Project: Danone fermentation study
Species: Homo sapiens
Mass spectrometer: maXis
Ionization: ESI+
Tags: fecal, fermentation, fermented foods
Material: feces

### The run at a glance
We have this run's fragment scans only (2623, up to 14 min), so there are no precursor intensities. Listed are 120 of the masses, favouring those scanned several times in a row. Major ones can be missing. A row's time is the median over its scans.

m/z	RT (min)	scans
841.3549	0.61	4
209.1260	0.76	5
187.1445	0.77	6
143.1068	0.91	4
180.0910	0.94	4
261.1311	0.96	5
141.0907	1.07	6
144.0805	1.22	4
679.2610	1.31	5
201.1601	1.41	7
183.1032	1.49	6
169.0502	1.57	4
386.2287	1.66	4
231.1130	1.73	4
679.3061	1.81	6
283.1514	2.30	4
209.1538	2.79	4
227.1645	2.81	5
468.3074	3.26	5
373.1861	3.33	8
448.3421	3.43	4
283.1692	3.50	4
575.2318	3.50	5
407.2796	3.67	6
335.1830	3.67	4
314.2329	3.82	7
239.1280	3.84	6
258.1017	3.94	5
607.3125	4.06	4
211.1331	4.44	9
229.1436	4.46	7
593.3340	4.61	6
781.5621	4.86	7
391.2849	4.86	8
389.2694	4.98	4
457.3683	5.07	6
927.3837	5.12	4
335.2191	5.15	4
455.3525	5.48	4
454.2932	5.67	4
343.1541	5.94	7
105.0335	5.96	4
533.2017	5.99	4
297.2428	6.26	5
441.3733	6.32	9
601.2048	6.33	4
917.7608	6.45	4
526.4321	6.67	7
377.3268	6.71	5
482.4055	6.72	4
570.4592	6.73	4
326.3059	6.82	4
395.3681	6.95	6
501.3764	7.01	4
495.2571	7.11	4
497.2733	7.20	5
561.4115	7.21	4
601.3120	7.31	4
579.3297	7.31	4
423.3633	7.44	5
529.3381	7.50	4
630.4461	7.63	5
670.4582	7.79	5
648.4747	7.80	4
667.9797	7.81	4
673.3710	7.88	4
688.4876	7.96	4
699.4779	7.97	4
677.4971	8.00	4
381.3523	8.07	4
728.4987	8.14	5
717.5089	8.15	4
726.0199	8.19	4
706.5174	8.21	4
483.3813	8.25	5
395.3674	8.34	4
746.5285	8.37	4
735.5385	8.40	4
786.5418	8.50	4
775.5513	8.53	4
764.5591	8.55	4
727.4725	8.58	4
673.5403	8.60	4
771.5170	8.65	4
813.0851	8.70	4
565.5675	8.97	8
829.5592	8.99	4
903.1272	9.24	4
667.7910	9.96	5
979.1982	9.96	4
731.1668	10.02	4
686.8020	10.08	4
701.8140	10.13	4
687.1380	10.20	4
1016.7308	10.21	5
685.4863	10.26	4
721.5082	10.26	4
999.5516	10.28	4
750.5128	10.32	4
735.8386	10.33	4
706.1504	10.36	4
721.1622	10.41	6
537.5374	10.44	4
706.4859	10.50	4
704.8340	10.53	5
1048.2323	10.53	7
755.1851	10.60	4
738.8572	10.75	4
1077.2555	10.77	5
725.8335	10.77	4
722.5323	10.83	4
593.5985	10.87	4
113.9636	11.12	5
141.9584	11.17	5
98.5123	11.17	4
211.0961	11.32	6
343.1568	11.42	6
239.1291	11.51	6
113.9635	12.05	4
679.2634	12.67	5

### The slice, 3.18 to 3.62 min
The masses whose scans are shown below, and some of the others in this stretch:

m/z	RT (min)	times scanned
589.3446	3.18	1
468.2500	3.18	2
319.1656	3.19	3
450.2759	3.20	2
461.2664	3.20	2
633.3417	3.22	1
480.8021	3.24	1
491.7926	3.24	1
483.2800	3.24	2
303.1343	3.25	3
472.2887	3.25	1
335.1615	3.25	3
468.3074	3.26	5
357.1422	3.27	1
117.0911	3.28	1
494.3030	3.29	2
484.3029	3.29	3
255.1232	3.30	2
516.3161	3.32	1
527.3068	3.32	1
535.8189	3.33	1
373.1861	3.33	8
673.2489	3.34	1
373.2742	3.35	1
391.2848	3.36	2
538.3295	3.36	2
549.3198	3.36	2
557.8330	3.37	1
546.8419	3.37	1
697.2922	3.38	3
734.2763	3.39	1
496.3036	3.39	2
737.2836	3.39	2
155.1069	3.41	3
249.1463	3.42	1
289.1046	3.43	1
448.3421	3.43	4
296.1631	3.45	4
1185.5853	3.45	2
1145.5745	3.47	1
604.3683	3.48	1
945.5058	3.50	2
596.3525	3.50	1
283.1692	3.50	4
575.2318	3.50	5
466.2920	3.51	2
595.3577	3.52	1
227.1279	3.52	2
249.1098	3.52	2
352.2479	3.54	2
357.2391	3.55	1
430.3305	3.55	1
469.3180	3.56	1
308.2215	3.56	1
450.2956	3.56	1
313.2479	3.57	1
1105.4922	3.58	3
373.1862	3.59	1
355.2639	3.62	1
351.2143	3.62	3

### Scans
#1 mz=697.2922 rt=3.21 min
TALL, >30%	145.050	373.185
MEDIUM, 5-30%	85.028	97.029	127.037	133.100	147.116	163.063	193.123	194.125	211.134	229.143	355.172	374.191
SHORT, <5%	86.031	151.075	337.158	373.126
Best ion formula, uncertain: C30H49O18+.
Peak formulas, by exact mass: 373.185 C18H29O8+; 193.123 C12H17O2+; 151.075 C9H11O2+; 145.050 C6H9O4+; 97.029 C5H5O2+; 85.028 C4H5O2+

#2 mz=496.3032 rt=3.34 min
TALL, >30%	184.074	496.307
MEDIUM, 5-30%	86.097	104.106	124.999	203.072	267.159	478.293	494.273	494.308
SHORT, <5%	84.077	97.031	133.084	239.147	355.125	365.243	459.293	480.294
A weak lead: PC 15:0, C23H46NO8P, [M+H]+.
Peak formulas, by exact mass: 496.307 C23H47NO8P+ (precursor); 478.293 C23H45NO7P+; 267.159 C15H23O4+; 184.074 C5H15NO4P+; 124.999 C2H6O4P+; 86.097 C5H12N+

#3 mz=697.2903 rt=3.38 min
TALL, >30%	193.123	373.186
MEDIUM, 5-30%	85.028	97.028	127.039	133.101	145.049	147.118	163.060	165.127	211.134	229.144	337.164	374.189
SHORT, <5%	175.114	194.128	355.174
Best ion formula, uncertain: C30H49O18+.
Peak formulas, by exact mass: 373.186 C18H29O8+; 337.164 C18H25O6+; 229.144 C12H21O4+; 211.134 C12H19O3+; 193.123 C12H17O2+; 165.127 C11H17O+; 163.060 C6H11O5+; 145.049 C6H9O4+; 133.101 C10H13+; 127.039 C6H7O3+; 97.028 C5H5O2+; 85.028 C4H5O2+

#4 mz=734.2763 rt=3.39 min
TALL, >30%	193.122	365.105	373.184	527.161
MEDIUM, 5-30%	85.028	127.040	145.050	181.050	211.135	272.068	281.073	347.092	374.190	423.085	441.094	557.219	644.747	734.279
Low-mass fragments fit 145.050 C6H9O4+, 85.028 C4H5O2+.

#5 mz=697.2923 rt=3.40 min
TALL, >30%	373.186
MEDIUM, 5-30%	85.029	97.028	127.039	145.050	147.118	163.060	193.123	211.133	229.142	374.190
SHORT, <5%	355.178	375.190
Best ion formula, uncertain: C30H49O18+.
Peak formulas, by exact mass: 373.186 C18H29O8+; 211.133 C12H19O3+; 193.123 C12H17O2+; 163.060 C6H11O5+; 147.118 C11H15+; 145.050 C6H9O4+; 127.039 C6H7O3+; 97.028 C5H5O2+; 85.029 C4H5O2+

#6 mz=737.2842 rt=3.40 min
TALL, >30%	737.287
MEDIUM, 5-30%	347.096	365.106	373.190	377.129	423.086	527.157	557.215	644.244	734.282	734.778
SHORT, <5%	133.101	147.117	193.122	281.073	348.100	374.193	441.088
Low-mass fragments fit 147.117 C11H15+, 133.101 C10H13+.

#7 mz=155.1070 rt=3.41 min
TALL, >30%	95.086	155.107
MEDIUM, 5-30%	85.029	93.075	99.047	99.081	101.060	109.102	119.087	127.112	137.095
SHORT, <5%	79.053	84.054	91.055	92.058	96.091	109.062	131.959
C9H15O2+; most likely C9H14O2 as [M+H]+. No structure assigned.
Candidates for C9H14O2 [M+H]+, with the chance of each: Octahydrocoumarin, trans-(-)-, O=C1CCC2CCCCC2O1, p=33%; 5-pent-1-enyloxolan-2-one, CCCC=CC1CCC(=O)O1, p=18%; 5-(3-methylbut-1-enyl)oxolan-2-one, CC(C)C=CC1CCC(=O)O1, p=5%; 5-(2,2-dimethylcyclopropyl)oxolan-2-one, CC1(C)CC1C1CCC(=O)O1, p=3%; other, p=41%
Peak formulas, by exact mass: 155.107 C9H15O2+ (precursor); 137.095 C9H13O+; 127.112 C8H15O+; 109.102 C8H13+; 101.060 C5H9O2+; 99.081 C6H11O+; 95.086 C7H11+; 91.055 C7H7+; 85.029 C4H5O2+; 79.053 C6H7+

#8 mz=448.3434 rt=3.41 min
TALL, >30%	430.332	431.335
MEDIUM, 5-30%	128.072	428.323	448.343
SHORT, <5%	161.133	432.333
The ion is C27H46NO4+. Class: Steroids and steroid derivatives.
Peak formulas, by exact mass: 448.343 C27H46NO4+ (precursor); 430.332 C27H44NO3+; 161.133 C12H17+; 128.072 C6H10NO2+

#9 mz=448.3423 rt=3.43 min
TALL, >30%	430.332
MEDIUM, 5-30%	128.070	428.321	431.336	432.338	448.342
The ion is C27H46NO4+. This scan alone may not settle the call.
Peak formulas, by exact mass: 448.342 C27H46NO4+ (precursor); 430.332 C27H44NO3+; 128.070 C6H10NO2+

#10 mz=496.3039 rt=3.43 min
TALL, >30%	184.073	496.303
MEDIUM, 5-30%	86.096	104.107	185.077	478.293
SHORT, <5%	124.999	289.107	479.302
A weak lead: PC 15:0, C23H46NO8P, [M+H]+.
Peak formulas, by exact mass: 496.303 C23H47NO8P+ (precursor); 478.293 C23H45NO7P+; 184.073 C5H15NO4P+; 124.999 C2H6O4P+; 104.107 C5H14NO+; 86.096 C5H12N+

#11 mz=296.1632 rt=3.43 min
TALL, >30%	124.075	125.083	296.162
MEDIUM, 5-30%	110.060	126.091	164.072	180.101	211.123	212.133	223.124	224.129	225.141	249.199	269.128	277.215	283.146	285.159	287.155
Candidate ion formulas, none certain: C12H27NO5P+, score 0.09.

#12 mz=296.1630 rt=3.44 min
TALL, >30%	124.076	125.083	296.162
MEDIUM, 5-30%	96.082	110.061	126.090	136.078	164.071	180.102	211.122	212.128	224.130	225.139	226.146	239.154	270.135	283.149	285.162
Low-mass fragments fit 124.076 C7H10NO+. Candidate ion formulas, none certain: C12H27NO5P+, score 0.12.

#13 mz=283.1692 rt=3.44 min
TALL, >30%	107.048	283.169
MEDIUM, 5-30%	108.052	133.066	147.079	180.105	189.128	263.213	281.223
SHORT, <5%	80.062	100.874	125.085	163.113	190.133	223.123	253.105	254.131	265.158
The ion is C19H23O2+. This scan alone may not settle the call.
Peak formulas, by exact mass: 283.169 C19H23O2+ (precursor); 189.128 C13H17O+; 133.066 C9H9O+; 107.048 C7H7O+

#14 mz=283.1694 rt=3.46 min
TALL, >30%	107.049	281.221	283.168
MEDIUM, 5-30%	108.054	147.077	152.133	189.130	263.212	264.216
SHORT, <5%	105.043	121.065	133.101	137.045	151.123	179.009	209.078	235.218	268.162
Best ion formula, uncertain: C19H23O2+. This scan alone may not settle the call.

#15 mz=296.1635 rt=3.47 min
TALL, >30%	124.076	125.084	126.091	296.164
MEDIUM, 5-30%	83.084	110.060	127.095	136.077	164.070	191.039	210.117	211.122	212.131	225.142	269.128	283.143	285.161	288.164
Best ion formula, uncertain: C19H22NO2+. This scan alone may not settle the call.
Peak formulas, by exact mass: 296.164 C19H22NO2+ (precursor); 164.070 C9H10NO2+; 136.077 C8H10NO+; 126.091 C7H12NO+; 124.076 C7H10NO+; 110.060 C6H8NO+

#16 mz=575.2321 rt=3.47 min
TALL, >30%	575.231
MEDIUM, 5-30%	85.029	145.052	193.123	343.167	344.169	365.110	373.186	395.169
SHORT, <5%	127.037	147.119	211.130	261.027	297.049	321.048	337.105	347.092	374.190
The ion is C24H40NaO14+. This scan alone may not settle the call.

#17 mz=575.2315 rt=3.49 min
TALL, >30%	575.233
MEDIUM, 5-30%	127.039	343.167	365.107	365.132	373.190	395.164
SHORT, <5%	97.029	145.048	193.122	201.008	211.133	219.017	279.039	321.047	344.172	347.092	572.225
The ion is C24H40NaO14+. This scan alone may not settle the call.

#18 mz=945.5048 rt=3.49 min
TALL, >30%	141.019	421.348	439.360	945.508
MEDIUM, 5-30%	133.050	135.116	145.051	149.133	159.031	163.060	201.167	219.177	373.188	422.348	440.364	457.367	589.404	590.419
The ion is C47H77O19+.

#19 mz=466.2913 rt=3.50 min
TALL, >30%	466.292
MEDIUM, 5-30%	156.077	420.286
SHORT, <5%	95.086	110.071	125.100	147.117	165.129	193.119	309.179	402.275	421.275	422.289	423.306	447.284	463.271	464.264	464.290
Best ion formula, uncertain: C24H40N3O6+.
Peak formulas, by exact mass: 466.292 C24H40N3O6+ (precursor); 420.286 C23H38N3O4+; 402.275 C23H36N3O3+; 193.119 C7H17N2O4+; 156.077 C6H10N3O2+; 147.117 C11H15+; 110.071 C5H8N3+; 95.086 C7H11+

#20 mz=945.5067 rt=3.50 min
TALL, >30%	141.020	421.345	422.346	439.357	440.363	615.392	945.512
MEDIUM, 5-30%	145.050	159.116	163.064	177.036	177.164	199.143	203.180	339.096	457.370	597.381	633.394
Tentatively Kudzusaponin SA2, CC1(C)CC2C3=CCC4C5(C)CCC(OC6OC(C(=O)O)C(O)C(O)C6OC6OC(CO)C(O)C(O)C6O)C(C)(CO)C5CCC4(C)C3(C)CCC2(C)C(OC2OCC(O)C(O)C2O)C1O or a related isomer (C47H76O19, [M+H]+).
Candidates for C47H76O19 [M+H]+, with the chance of each: Kudzusaponin SA2, CC1(C)CC2C3=CCC4C5(C)CCC(OC6OC(C(=O)O)C(O)C(O)C6OC6OC(CO)C(O)C(O)C6O)C(C)(CO)C5CCC4(C)C3(C)CCC2(C)C(OC2OCC(O)C(O)C2O)C1O, p=39%; CC1(C)CC2C3=CCC4C5(C)CCC(OC6OC(C(=O)O)C(O)C(O)C6O)C(C)(CO)C5CCC4(C)C3(C)CCC2(C)C(OC2OCC(O)C(OC3OC(CO)C(O)C(O)C3O)C2O)C1O, p=15%; CC1(C)CC2C3=CCC4C5(C)CCC(OC6OC(C(=O)O)C(O)C(O)C6OC6OC(CO)C(O)C(O)C6O)C(C)(CO)C5CCC4(C)C3(C)CCC2(C)C(O)C1OC1OCC(O)C(O)C1O, p=5%; other, p=41%
Peak formulas, by exact mass: 945.512 C47H77O19+ (precursor); 615.392 C36H55O8+; 597.381 C36H53O7+; 457.370 C30H49O3+; 439.357 C30H47O2+; 421.345 C30H45O+; 203.180 C15H23+; 177.164 C13H21+; 145.050 C6H9O4+

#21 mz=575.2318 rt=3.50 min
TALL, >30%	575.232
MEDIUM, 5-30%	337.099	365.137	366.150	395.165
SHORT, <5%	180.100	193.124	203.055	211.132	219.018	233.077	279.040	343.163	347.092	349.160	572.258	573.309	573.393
The ion is C24H40NaO14+. This scan alone may not settle the call.

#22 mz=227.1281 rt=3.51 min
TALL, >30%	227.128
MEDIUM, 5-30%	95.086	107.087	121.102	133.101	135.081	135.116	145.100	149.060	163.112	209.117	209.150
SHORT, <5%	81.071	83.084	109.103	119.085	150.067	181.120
The ion is C12H19O4+.
Peak formulas, by exact mass: 227.128 C12H19O4+ (precursor); 209.117 C12H17O3+; 163.112 C11H15O+; 150.067 C9H10O2+•; 149.060 C9H9O2+; 135.116 C10H15+; 135.081 C9H11O+; 133.101 C10H13+; 119.085 C9H11+; 95.086 C7H11+; 81.071 C6H9+

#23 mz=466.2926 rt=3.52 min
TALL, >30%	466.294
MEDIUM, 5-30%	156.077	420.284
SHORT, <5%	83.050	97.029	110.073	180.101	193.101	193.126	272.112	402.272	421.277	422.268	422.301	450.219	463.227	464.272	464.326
Low-mass fragments fit 97.029 C5H5O2+. Candidate ion formulas, none certain: C24H40N3O6+, score 0.19.

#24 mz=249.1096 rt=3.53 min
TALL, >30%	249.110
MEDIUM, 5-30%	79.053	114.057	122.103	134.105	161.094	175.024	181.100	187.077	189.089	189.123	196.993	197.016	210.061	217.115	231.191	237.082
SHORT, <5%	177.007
Best ion formula, uncertain: C12H18NaO4+. This scan alone may not settle the call.

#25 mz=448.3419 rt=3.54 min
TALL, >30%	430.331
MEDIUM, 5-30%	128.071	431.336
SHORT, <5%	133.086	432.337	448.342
The ion is C27H46NO4+.
Peak formulas, by exact mass: 448.342 C27H46NO4+ (precursor); 430.331 C27H44NO3+; 128.071 C6H10NO2+

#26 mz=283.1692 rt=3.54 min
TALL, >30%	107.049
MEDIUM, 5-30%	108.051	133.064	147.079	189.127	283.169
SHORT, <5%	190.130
C19H23O2+; most likely C19H22O2 as [M+H]+. No structure assigned. This scan alone may not settle the call.
Peak formulas, by exact mass: 283.169 C19H23O2+ (precursor); 189.127 C13H17O+; 133.064 C9H9O+; 107.049 C7H7O+

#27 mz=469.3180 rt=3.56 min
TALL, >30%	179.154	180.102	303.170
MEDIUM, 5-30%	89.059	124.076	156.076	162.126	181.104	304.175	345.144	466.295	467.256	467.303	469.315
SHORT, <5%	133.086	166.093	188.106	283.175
Low-mass fragments fit 156.076 C6H10N3O2+, 124.076 C7H10NO+. Candidate ion formulas, none certain: C27H41N4O3+, score 0.09.

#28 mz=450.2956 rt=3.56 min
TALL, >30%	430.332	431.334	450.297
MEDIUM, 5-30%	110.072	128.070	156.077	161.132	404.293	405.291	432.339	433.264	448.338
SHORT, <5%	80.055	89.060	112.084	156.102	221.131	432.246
Low-mass fragments fit 161.132 C12H17+, 156.077 C6H10N3O2+.

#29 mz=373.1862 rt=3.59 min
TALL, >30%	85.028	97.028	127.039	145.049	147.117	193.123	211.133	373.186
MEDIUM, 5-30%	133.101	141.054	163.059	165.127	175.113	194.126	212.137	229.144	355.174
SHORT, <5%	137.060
The ion is C18H29O8+.
Peak formulas, by exact mass: 373.186 C18H29O8+ (precursor); 355.174 C18H27O7+; 229.144 C12H21O4+; 211.133 C12H19O3+; 193.123 C12H17O2+; 165.127 C11H17O+; 147.117 C11H15+; 145.049 C6H9O4+; 141.054 C7H9O3+; 137.060 C8H9O2+; 133.101 C10H13+; 127.039 C6H7O3+; 97.028 C5H5O2+; 85.028 C4H5O2+

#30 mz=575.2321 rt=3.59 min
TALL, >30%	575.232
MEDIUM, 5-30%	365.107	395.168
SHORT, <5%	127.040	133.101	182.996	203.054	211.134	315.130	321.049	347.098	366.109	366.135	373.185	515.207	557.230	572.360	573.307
The ion is C24H40NaO14+.
Peak formulas, by exact mass: 575.232 C24H40NaO14+ (precursor); 395.168 C18H28NaO8+; 347.098 C14H19O10+; 211.134 C12H19O3+; 203.054 C8H11O6+; 133.101 C10H13+; 127.040 C6H7O3+

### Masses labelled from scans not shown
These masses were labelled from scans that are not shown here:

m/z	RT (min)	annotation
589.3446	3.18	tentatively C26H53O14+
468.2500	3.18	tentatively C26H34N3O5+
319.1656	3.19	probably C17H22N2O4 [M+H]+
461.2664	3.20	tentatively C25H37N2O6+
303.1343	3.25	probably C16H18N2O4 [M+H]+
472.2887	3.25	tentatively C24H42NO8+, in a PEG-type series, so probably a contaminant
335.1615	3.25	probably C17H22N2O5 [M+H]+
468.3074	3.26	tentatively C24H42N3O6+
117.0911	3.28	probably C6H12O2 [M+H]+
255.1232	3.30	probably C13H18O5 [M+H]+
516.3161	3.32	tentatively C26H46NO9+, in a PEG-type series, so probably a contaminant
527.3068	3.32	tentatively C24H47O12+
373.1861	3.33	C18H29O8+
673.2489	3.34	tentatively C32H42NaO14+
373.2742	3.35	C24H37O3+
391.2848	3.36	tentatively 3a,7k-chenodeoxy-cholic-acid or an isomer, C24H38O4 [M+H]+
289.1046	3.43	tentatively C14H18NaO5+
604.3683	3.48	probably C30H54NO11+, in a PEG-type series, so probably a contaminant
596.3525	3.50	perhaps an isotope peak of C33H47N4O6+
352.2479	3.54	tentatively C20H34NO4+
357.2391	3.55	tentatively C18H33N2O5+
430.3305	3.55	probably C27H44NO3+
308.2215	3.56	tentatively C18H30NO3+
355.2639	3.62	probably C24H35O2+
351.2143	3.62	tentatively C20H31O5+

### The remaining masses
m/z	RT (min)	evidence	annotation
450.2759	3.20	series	probably a PEG-type polymer or detergent, in a series 44.026 Da apart in neutral mass
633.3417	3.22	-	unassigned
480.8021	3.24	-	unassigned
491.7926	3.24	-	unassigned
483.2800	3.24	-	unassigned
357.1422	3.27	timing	probably [M+Na]+ of the molecule that gives 335.1615 (C17H22N2O5)
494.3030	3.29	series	probably a PEG-type polymer or detergent, in a series 44.026 Da apart in neutral mass
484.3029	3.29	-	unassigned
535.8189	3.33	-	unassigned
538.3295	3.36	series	probably a PEG-type polymer or detergent, in a series 44.026 Da apart in neutral mass
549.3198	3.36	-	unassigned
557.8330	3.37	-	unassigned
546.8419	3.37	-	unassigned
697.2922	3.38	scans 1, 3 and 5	tentatively C30H49O18+
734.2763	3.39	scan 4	unassigned
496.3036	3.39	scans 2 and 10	tentatively PC 15:0, C23H46NO8P [M+H]+
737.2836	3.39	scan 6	unassigned
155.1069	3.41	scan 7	probably C9H14O2 [M+H]+
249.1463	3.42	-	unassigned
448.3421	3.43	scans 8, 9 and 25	C27H46NO4+
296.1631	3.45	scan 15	tentatively C19H22NO2+
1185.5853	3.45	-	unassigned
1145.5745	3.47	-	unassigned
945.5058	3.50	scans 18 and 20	tentatively Kudzusaponin SA2 or an isomer, C47H76O19 [M+H]+
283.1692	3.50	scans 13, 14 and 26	probably C19H22O2 [M+H]+
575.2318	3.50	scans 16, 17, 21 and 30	probably C24H40NaO14+
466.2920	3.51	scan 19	tentatively C24H40N3O6+
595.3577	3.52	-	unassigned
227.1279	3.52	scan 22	C12H19O4+
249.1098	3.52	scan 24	tentatively C12H18NaO4+
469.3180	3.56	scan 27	unassigned
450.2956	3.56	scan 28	unassigned
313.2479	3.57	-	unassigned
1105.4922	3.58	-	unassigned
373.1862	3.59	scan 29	C18H29O8+

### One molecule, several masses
- At 3.25 min, 2 masses probably come from one molecule, C17H22N2O5: 335.1615 [M+H]+ and 357.1422 [M+Na]+.